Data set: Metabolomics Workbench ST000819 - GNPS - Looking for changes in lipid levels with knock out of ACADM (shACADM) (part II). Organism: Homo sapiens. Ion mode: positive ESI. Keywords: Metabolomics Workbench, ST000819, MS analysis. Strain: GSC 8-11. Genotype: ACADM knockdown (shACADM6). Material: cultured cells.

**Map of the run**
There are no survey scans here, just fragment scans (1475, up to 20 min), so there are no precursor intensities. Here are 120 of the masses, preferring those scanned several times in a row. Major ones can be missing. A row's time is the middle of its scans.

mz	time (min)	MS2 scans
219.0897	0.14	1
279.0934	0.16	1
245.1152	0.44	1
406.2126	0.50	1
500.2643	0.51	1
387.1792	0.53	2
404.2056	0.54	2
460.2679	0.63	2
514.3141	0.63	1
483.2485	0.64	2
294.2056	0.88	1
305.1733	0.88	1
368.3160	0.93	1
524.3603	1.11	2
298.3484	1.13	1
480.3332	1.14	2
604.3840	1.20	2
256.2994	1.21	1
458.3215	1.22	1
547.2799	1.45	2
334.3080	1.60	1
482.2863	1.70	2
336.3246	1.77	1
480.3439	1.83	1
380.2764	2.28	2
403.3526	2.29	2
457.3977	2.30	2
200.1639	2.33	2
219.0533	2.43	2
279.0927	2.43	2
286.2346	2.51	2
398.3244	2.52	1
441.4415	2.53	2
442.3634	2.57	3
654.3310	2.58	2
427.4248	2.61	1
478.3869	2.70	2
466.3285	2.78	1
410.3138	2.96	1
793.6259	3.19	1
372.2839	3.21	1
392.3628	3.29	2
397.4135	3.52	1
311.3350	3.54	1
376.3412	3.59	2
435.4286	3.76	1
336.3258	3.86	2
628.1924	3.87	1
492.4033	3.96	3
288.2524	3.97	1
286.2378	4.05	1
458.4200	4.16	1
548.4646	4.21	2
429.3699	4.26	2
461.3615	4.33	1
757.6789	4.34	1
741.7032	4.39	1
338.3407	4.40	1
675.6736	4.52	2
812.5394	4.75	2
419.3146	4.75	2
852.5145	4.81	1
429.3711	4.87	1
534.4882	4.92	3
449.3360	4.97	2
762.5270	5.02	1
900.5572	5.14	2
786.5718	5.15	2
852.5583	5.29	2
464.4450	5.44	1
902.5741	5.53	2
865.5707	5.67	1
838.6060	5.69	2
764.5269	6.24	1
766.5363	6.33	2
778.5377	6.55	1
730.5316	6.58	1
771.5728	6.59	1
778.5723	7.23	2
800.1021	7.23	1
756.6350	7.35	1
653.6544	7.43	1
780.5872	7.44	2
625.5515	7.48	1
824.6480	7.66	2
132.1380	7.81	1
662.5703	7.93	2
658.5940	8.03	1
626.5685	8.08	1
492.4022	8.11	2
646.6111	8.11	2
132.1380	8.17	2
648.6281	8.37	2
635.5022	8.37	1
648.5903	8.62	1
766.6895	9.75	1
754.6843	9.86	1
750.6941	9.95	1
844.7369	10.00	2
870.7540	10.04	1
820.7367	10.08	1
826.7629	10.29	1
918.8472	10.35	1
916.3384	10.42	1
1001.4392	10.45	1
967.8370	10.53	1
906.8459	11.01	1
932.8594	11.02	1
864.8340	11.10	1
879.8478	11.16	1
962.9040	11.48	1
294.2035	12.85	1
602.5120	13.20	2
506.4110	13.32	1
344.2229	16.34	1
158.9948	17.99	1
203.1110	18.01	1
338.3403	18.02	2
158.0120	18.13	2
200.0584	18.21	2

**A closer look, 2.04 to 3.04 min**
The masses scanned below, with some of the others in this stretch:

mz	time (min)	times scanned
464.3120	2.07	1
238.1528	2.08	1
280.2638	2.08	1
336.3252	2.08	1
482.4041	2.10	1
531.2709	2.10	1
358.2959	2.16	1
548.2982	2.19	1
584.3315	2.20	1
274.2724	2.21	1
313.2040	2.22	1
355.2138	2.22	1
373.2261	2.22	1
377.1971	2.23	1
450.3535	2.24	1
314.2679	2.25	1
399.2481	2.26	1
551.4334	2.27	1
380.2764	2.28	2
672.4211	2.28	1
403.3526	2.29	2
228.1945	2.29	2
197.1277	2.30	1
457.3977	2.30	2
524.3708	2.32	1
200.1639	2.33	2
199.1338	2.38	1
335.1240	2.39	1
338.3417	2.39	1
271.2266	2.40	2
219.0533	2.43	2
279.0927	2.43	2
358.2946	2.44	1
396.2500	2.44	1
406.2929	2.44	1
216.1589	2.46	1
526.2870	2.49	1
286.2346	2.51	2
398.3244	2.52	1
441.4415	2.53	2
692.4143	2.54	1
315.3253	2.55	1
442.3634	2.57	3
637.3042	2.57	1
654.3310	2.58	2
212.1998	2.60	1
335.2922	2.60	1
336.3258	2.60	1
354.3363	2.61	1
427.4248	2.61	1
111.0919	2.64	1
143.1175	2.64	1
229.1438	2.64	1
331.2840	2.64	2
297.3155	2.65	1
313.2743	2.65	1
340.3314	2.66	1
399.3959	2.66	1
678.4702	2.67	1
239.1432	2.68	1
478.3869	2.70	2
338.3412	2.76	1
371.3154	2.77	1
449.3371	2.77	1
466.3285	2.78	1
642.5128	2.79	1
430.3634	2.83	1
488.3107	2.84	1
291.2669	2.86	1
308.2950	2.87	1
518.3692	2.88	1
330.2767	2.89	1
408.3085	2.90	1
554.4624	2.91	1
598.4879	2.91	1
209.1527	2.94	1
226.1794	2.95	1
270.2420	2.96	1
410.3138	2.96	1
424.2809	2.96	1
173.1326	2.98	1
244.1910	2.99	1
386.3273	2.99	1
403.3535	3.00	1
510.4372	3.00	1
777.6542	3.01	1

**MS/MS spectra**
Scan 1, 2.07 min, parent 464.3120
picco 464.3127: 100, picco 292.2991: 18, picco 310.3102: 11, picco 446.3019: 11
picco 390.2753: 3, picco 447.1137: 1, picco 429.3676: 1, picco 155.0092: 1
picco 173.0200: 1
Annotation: Lipid LPE O-18:2 (C23H46NO6P, [M+H]+); chains and positions are not fixed.
Assigned peaks:
  464.3127 = C23H47NO6P+ precursor
  446.3019 = C23H45NO5P+ loss of H2O
  390.2753 = C20H41NO4P+ loss of C3H6O2
  310.3102 = C20H40NO+
  292.2991 = C20H38N+

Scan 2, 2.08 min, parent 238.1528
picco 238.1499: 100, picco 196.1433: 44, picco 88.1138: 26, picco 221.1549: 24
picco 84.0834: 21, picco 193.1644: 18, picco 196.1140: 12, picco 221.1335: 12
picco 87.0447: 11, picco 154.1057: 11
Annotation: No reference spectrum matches. No confident formula. Neutral losses: C2H2O to 196.1433. Low-mass fragments fit 87.0447 C4H7O2+.

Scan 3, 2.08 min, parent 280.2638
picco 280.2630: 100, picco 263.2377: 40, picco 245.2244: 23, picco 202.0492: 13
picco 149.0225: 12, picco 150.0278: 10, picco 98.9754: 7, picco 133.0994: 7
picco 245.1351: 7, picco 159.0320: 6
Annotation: Ion formula probably C18H34NO+.

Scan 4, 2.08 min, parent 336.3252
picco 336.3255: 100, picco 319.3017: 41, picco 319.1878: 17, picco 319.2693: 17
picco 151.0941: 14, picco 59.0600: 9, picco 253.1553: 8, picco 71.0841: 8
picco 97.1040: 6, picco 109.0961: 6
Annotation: Ion formula probably C22H42NO+.

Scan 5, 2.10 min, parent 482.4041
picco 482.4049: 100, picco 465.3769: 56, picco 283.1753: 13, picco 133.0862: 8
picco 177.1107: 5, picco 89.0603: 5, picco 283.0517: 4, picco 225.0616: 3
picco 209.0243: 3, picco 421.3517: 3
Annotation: C25H56NO7+; most likely C25H52O7 as [M+NH4]+. No structure assigned. A better scan would help confirm this.
Assigned peaks:
  482.4049 = C25H56NO7+ precursor
  465.3769 = C25H53O7+ loss of NH3
  421.3517 = C23H49O6+ loss of C2H7NO
  283.1753 = C12H27O7+
Chance of each structure for C25H52O7 [M+NH4]+:
  0.23 CCCCCCCCCCCCCOCCOCCOCCOCCOCCOCCO
  0.04 CCCCCCCCCCCC(C)OCCOCCOCCOCCOCCOCCO (in silico)
  0.73 not listed

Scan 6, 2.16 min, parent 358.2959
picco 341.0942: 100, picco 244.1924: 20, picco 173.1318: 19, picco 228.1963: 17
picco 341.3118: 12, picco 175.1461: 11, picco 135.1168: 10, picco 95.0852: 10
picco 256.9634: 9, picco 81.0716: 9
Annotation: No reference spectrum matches. No confident formula. Low-mass fragments fit 135.1168 C10H15+, 95.0852 C7H11+.

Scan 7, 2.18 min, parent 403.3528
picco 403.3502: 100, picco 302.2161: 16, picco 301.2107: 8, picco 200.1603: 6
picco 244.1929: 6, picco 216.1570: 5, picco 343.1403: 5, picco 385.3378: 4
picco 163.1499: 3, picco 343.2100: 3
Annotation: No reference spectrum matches. No confident formula.

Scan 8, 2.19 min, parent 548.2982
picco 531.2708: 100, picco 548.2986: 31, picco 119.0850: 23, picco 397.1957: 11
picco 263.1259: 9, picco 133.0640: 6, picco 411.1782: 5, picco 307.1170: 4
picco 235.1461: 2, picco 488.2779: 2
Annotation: C33H42NO6+; most likely C33H38O6 as [M+NH4]+. No structure assigned.
Assigned peaks:
  548.2986 = C33H42NO6+ precursor
  531.2708 = C33H39O6+ loss of NH3
  411.1782 = C24H27O6+
  307.1170 = C16H19O6+
  263.1259 = C15H19O4+
  133.0640 = C9H9O+
  119.0850 = C9H11+

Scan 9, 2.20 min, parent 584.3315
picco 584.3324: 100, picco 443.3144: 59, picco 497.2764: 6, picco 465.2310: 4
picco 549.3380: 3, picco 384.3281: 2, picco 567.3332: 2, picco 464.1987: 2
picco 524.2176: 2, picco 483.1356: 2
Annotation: phosphatidylethanolamine; PE 25:5; C30H50NO8P; [M+H]+. Sum composition; the individual chains are not resolved.
Assigned peaks:
  584.3324 = C30H51NO8P+ precursor
  443.3144 = C28H43O4+

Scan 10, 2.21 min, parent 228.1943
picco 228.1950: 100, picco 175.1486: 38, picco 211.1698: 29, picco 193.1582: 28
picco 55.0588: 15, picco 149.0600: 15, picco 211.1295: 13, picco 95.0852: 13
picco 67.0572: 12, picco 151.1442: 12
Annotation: Composition C13H26NO2+; not identified further.

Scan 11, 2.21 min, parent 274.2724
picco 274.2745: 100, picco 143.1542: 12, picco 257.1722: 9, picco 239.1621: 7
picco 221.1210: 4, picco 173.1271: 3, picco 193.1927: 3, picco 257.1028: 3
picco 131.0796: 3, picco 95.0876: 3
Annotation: Ion formula probably C16H36NO2+. A better scan would help confirm this.

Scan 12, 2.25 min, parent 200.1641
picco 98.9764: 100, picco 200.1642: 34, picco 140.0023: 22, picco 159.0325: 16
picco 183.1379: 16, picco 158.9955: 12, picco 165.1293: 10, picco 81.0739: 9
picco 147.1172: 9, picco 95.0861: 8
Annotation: Ion formula probably C11H22NO2+. The call may need more than this one scan. Some main peaks are unassigned, so the spectrum may be mixed.

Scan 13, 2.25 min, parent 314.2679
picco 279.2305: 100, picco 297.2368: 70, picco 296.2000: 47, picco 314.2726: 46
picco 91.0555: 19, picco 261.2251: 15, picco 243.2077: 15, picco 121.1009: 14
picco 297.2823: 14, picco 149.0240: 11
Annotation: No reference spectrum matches. No confident formula. Neutral losses: H2O + NH3 to 279.2305.

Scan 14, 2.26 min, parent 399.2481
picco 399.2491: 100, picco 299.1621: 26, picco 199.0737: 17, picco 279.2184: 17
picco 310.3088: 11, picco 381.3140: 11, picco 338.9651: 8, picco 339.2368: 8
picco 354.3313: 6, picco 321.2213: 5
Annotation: Tentatively Tri(butoxyethyl)phosphate, CCCCOCCOP(=O)(OCCOCCCC)OCCOCCCC (C18H39O7P, [M+H]+).

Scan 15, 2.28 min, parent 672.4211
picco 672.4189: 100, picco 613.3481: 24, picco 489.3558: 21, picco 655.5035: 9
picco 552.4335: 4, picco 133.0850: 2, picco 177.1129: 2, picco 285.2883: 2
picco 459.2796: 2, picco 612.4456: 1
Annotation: A weak lead: PC 25:1;O, C33H64NO9P, [M+Na]+. A better scan would help confirm this.
Assigned peaks:
  672.4189 = C33H64NNaO9P+ precursor
  613.3481 = C30H55NaO9P+ loss of C3H9N

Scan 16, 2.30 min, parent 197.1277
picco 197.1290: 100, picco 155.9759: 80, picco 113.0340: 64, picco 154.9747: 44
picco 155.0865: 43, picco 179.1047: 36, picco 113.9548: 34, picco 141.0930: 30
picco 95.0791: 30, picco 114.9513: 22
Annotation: Ion formula probably C10H17N2O2+. The call may need more than this one scan.

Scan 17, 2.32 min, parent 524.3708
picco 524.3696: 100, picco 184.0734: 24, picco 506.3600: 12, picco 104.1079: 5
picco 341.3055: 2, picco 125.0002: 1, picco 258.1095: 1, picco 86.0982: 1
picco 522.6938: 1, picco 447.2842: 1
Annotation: Lipid: LPC 18:0 (C26H54NO7P, [M+H]+).
Assigned peaks:
  524.3696 = C26H55NO7P+ precursor
  506.3600 = C26H53NO6P+ loss of H2O
  341.3055 = C21H41O3+
  184.0734 = C5H15NO4P+
  125.0002 = C2H6O4P+

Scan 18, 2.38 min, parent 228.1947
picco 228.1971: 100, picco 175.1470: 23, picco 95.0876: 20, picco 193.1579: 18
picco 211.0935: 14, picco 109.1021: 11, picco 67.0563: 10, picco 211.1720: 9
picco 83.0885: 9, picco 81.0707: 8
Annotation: [M+H]+ of C13H25NO2, probably 1-(heptan-2-ylamino)cyclopentane-1-carboxylic acid, CCCCCC(C)NC1(C(=O)O)CCCC1.

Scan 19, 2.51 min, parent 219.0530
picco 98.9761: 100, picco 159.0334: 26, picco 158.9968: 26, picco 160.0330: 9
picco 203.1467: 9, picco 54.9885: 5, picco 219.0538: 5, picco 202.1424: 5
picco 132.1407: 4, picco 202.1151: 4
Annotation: Likely metal adduct ion.

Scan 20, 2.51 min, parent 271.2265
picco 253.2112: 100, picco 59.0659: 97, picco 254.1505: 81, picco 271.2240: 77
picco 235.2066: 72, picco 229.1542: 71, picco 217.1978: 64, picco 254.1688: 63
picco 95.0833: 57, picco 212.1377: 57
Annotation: Ion formula probably C16H31O3+.

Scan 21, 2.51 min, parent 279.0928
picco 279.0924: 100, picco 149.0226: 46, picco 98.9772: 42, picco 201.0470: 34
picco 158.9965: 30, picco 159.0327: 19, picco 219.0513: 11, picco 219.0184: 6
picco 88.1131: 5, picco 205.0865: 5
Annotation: Composition C18H16OP+; not identified further. Some main peaks are unassigned, so the spectrum may be mixed.

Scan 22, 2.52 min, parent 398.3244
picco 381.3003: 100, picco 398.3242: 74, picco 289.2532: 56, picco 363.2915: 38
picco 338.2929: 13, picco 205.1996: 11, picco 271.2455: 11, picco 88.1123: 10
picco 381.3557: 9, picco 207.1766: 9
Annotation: Composition C23H44NO4+; not identified further. A better scan would help confirm this.
Assigned peaks:
  398.3242 = C23H44NO4+ precursor
  381.3003 = C23H41O4+ loss of NH3
  289.2532 = C20H33O+
  88.1123 = C5H14N+

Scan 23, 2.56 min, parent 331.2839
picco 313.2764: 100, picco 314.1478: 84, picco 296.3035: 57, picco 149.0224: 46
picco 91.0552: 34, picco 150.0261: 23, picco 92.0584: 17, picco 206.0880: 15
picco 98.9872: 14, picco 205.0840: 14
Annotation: C19H39O4+; most likely C19H38O4 as [M+H]+. No structure assigned.

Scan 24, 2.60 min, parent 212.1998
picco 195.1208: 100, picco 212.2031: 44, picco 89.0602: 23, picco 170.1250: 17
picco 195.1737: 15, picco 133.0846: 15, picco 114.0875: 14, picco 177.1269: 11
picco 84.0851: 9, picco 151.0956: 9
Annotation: Ion formula probably C13H26NO+. The call may need more than this one scan. Some main peaks are unassigned, so the spectrum may be mixed.

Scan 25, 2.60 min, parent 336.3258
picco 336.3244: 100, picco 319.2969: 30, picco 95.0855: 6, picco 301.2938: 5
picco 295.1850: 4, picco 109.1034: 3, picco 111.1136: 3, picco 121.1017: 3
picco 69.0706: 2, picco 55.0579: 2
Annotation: Composition C22H42NO+; not identified further.
Assigned peaks:
  336.3244 = C22H42NO+ precursor
  319.2969 = C22H39O+ loss of NH3
  121.1017 = C9H13+
  95.0855 = C7H11+
  69.0706 = C5H9+

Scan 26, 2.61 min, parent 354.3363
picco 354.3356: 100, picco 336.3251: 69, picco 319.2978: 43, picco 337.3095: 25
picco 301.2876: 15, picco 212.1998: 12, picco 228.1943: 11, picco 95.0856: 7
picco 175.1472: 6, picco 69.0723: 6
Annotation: Composition C22H44NO2+; not identified further.
Assigned peaks:
  354.3356 = C22H44NO2+ precursor
  337.3095 = C22H41O2+ loss of NH3
  336.3251 = C22H42NO+ loss of H2O
  319.2978 = C22H39O+ loss of H2O + NH3
  301.2876 = C22H37+ loss of 2 H2O + NH3
  228.1943 = C13H26NO2+
  212.1998 = C13H26NO+
  175.1472 = C13H19+
  95.0856 = C7H11+

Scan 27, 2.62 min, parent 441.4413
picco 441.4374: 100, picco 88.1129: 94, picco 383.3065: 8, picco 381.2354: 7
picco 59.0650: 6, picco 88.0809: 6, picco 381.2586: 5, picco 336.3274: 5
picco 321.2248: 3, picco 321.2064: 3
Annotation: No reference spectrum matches. Formula candidates: C27H57N2O2+ 0.12. Low-mass fragments fit 88.1129 C5H14N+.

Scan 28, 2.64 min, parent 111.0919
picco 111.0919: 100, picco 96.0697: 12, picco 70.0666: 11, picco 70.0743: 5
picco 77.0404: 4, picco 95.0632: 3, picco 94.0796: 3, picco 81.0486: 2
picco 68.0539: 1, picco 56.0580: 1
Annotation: Ion formula probably C6H11N2+. The call may need more than this one scan.

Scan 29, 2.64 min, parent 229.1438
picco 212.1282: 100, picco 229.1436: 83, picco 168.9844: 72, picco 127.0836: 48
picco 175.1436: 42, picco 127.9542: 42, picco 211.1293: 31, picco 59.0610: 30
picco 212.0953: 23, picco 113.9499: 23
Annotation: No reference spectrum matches. No confident formula. Low-mass fragments fit 59.0610 C2H7N2+.

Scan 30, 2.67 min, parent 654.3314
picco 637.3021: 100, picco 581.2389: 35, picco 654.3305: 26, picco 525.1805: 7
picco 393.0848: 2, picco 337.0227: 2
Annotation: Tentatively CC(C)(C)c1ccc(OP2(=O)OCC3(CO2)COP(=O)(Oc2ccc(C(C)(C)C)cc2C(C)(C)C)OC3)c(C(C)(C)C)c1 (C33H50O8P2, [M+NH4]+).
Assigned peaks:
  654.3305 = C33H54NO8P2+ precursor
  637.3021 = C33H51O8P2+ loss of NH3
  581.2389 = C29H43O8P2+ loss of C4H11N
  525.1805 = C25H35O8P2+
Chance of each structure for C33H50O8P2 [M+NH4]+:
  0.63 CC(C)(C)c1ccc(OP2(=O)OCC3(CO2)COP(=O)(Oc2ccc(C(C)(C)C)cc2C(C)(C)C)OC3)c(C(C)(C)C)c1
  0.37 not listed

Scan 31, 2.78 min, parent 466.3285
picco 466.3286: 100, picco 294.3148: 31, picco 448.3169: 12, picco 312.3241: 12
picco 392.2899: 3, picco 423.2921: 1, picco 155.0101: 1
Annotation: C23H49NO6P+; most likely C23H48NO6P as [M+H]+. No structure assigned.
Assigned peaks:
  466.3286 = C23H49NO6P+ precursor
  448.3169 = C23H47NO5P+ loss of H2O
  392.2899 = C20H43NO4P+ loss of C3H6O2
  312.3241 = C20H42NO+
  294.3148 = C20H40N+
  155.0101 = C3H8O5P+

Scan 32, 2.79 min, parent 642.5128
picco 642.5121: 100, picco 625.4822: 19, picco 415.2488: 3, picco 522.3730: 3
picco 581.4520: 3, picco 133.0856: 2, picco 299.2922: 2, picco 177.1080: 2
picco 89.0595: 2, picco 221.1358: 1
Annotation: Ion formula probably C33H72NO10+. The call may need more than this one scan.

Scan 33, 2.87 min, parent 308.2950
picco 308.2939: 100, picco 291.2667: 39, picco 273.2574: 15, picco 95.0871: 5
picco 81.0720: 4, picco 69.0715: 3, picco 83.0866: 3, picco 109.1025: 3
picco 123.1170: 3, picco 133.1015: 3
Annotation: Composition C20H38NO+; not identified further.
Assigned peaks:
  308.2939 = C20H38NO+ precursor
  291.2667 = C20H35O+ loss of NH3
  273.2574 = C20H33+ loss of H2O + NH3
  133.1015 = C10H13+
  123.1170 = C9H15+

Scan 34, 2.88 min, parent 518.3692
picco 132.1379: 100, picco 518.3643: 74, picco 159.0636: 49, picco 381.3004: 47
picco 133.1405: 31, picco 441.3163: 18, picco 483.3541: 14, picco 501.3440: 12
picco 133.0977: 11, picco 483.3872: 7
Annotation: Composition C27H52NO8+; not identified further. A better scan would help confirm this.
Assigned peaks:
  518.3643 = C27H52NO8+ precursor
  501.3440 = C27H49O8+ loss of NH3
  483.3541 = C27H49NO6+•
  381.3004 = C23H41O4+

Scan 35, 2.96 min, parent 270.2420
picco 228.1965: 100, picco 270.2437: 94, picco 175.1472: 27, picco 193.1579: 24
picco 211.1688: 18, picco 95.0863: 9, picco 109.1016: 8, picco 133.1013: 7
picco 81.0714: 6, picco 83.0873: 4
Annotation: Composition C16H32NO2+; not identified further.
Assigned peaks:
  270.2437 = C16H32NO2+ precursor
  228.1965 = C13H26NO2+ loss of C3H6
  211.1688 = C13H23O2+ loss of C3H9N
  193.1579 = C13H21O+
  175.1472 = C13H19+
  133.1013 = C10H13+
  109.1016 = C8H13+
  95.0863 = C7H11+

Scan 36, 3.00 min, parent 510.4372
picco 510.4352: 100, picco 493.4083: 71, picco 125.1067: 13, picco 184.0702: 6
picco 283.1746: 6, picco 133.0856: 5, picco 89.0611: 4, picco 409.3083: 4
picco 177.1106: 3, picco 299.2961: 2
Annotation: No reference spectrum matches. Formula candidates: C28H56N5O3+ 0.13. Low-mass fragments fit 125.1067 C7H13N2+.

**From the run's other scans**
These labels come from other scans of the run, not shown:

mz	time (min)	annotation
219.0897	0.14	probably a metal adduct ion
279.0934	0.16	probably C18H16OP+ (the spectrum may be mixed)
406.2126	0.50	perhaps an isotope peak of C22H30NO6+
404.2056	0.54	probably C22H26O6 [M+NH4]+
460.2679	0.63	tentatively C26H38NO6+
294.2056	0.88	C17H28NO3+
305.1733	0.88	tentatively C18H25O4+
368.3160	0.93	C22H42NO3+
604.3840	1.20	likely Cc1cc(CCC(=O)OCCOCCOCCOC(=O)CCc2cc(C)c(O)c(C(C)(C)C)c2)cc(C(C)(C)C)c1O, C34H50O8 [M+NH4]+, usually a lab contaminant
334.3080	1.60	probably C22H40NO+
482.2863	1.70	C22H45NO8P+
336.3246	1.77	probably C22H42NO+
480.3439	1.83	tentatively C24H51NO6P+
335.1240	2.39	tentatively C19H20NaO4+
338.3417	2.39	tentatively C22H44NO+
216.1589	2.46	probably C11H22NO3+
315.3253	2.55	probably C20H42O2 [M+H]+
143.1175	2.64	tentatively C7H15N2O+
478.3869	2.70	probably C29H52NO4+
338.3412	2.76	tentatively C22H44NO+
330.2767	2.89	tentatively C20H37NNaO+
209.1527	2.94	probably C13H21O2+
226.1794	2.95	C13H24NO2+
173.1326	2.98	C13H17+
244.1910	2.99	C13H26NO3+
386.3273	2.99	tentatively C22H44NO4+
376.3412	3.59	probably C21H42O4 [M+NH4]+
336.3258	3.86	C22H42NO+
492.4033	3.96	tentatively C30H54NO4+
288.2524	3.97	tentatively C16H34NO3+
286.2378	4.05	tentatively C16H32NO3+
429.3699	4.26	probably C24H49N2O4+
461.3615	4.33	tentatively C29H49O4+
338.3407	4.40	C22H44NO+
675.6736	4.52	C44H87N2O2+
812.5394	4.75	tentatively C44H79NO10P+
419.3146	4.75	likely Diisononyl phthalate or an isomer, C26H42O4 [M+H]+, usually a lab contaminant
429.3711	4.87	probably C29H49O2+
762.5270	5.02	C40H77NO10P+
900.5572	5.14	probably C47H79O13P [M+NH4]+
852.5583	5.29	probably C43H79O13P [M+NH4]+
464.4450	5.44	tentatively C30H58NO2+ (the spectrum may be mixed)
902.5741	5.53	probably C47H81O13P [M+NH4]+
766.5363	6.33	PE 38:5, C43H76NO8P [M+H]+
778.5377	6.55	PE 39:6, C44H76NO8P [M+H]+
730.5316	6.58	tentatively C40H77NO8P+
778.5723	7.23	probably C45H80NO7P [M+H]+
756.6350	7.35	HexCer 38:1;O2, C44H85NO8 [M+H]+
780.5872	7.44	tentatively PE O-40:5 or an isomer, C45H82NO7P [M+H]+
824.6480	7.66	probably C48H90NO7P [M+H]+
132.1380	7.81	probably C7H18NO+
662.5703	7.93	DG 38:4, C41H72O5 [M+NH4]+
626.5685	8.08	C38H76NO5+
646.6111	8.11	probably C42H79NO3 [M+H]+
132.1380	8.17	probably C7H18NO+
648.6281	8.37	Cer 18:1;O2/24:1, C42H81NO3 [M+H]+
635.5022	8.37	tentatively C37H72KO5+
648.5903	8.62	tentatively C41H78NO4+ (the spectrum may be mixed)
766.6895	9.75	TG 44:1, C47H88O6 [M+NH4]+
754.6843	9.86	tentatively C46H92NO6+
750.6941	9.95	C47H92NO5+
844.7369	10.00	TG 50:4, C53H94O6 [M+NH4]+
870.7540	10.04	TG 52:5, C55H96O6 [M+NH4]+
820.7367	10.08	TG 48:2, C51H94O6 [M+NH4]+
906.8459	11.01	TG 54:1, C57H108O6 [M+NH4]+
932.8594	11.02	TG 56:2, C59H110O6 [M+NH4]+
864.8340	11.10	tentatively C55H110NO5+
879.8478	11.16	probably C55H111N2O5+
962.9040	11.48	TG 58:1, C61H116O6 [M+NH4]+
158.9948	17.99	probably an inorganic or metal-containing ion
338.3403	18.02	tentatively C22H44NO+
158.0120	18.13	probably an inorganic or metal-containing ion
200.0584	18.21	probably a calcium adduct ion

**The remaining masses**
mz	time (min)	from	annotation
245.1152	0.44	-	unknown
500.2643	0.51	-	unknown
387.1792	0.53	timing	probably [M+H]+ of the molecule that gives 404.2056 (C22H26O6)
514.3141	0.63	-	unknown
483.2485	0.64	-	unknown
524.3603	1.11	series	likely an ethoxylated polymer, in a series with steps of C2H4O
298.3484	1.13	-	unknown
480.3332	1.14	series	likely an ethoxylated polymer, in a series with steps of C2H4O
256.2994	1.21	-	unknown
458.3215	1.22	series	likely an ethoxylated polymer, in a series with steps of C2H4O
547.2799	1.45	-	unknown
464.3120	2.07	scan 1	LPE O-18:2, C23H46NO6P [M+H]+
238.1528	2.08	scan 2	unknown
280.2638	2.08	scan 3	tentatively C18H34NO+
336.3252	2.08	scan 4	tentatively C22H42NO+
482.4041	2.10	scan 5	probably C25H52O7 [M+NH4]+
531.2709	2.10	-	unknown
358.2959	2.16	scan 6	unknown
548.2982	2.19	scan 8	probably C33H38O6 [M+NH4]+
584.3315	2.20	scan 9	PE 25:5, C30H50NO8P [M+H]+
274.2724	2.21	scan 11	tentatively C16H36NO2+
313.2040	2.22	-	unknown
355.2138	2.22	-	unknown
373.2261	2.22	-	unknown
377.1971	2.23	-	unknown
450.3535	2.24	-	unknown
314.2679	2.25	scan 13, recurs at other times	unknown (perhaps background, or a peak's tail)
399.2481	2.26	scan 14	tentatively Tri(butoxyethyl)phosphate, C18H39O7P [M+H]+, usually a lab contaminant
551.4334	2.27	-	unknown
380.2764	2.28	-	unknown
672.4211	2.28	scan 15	tentatively PC 25:1;O, C33H64NO9P [M+Na]+
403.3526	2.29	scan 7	unknown
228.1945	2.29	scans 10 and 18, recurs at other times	likely 1-(heptan-2-ylamino)cyclopentane-1-carboxylic acid, C13H25NO2 [M+H]+ (perhaps background, or a peak's tail)
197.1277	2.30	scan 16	tentatively C10H17N2O2+
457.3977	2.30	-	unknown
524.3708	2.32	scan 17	LPC 18:0, C26H54NO7P [M+H]+
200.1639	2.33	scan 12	tentatively C11H22NO2+ (the spectrum may be mixed)
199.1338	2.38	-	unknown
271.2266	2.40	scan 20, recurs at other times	tentatively C16H31O3+ (perhaps background, or a peak's tail)
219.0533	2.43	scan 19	probably a metal adduct ion
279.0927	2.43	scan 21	probably C18H16OP+ (the spectrum may be mixed)
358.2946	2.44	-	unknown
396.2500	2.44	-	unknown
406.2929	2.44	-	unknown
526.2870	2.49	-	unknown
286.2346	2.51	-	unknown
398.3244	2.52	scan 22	probably C23H44NO4+
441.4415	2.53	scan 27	unknown
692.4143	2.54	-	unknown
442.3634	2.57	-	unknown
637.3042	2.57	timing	probably [M+H]+ of the molecule that gives 654.3310 (C33H50O8P2), usually a lab contaminant
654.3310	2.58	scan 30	tentatively CC(C)(C)c1ccc(OP2(=O)OCC3(CO2)COP(=O)(Oc2ccc(C(C)(C)C)cc2C(C)(C)C)OC3)c(C(C)(C)C)c1, C33H50O8P2 [M+NH4]+, usually a lab contaminant
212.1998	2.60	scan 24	tentatively C13H26NO+ (the spectrum may be mixed)
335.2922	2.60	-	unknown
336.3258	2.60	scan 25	C22H42NO+
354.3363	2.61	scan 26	C22H44NO2+
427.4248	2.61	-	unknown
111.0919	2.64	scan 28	tentatively C6H11N2+
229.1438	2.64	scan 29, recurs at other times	unknown (perhaps background, or a peak's tail)
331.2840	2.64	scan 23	probably C19H38O4 [M+H]+
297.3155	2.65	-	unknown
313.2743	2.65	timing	probably [M+H-H2O]+ of the molecule that gives 331.2840 (C19H38O4)
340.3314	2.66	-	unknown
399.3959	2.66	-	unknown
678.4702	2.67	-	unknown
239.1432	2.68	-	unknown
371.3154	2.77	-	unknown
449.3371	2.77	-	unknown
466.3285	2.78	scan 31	probably C23H48NO6P [M+H]+
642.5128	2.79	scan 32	tentatively C33H72NO10+
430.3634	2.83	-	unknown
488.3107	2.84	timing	probably [M+Na]+ of the molecule that gives 466.3285 (C23H48NO6P)
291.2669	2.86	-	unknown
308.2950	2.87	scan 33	C20H38NO+
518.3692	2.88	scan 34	probably C27H52NO8+
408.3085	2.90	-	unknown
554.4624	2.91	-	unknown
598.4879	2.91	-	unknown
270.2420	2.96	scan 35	C16H32NO2+
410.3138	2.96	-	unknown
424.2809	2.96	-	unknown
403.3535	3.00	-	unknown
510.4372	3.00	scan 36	unknown
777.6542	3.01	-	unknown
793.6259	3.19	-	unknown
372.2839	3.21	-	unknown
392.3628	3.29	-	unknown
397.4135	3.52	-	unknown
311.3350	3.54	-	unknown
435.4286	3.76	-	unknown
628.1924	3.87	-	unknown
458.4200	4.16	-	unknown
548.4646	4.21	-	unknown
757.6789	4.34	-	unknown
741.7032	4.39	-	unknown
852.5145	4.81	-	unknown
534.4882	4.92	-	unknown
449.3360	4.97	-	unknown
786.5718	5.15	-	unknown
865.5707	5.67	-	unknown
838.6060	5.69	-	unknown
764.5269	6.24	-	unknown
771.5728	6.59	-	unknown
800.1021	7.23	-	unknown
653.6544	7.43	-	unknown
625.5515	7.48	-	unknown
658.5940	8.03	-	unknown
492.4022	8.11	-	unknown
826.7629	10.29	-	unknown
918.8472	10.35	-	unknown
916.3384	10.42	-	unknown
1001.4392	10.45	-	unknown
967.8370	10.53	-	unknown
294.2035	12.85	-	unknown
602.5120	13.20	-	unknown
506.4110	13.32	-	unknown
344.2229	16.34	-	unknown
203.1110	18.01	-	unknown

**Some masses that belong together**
- At 0.54 min, 2 masses probably come from one molecule, C22H26O6: 404.2056 [M+NH4]+ and 387.1792 [M+H]+.
- At 2.58 min, 2 masses probably come from one molecule, tentatively CC(C)(C)c1ccc(OP2(=O)OCC3(CO2)COP(=O)(Oc2ccc(C(C)(C)C)cc2C(C)(C)C)OC3)c(C(C)(C)C)c1 (C33H50O8P2), usually a lab contaminant: 654.3310 [M+NH4]+ and 637.3042 [M+H]+.
- At 2.64 min, 2 masses probably come from one molecule, C19H38O4: 331.2840 [M+H]+ and 313.2743 [M+H-H2O]+.
- At 2.78 min, 2 masses probably come from one molecule, C23H48NO6P: 466.3285 [M+H]+ and 488.3107 [M+Na]+.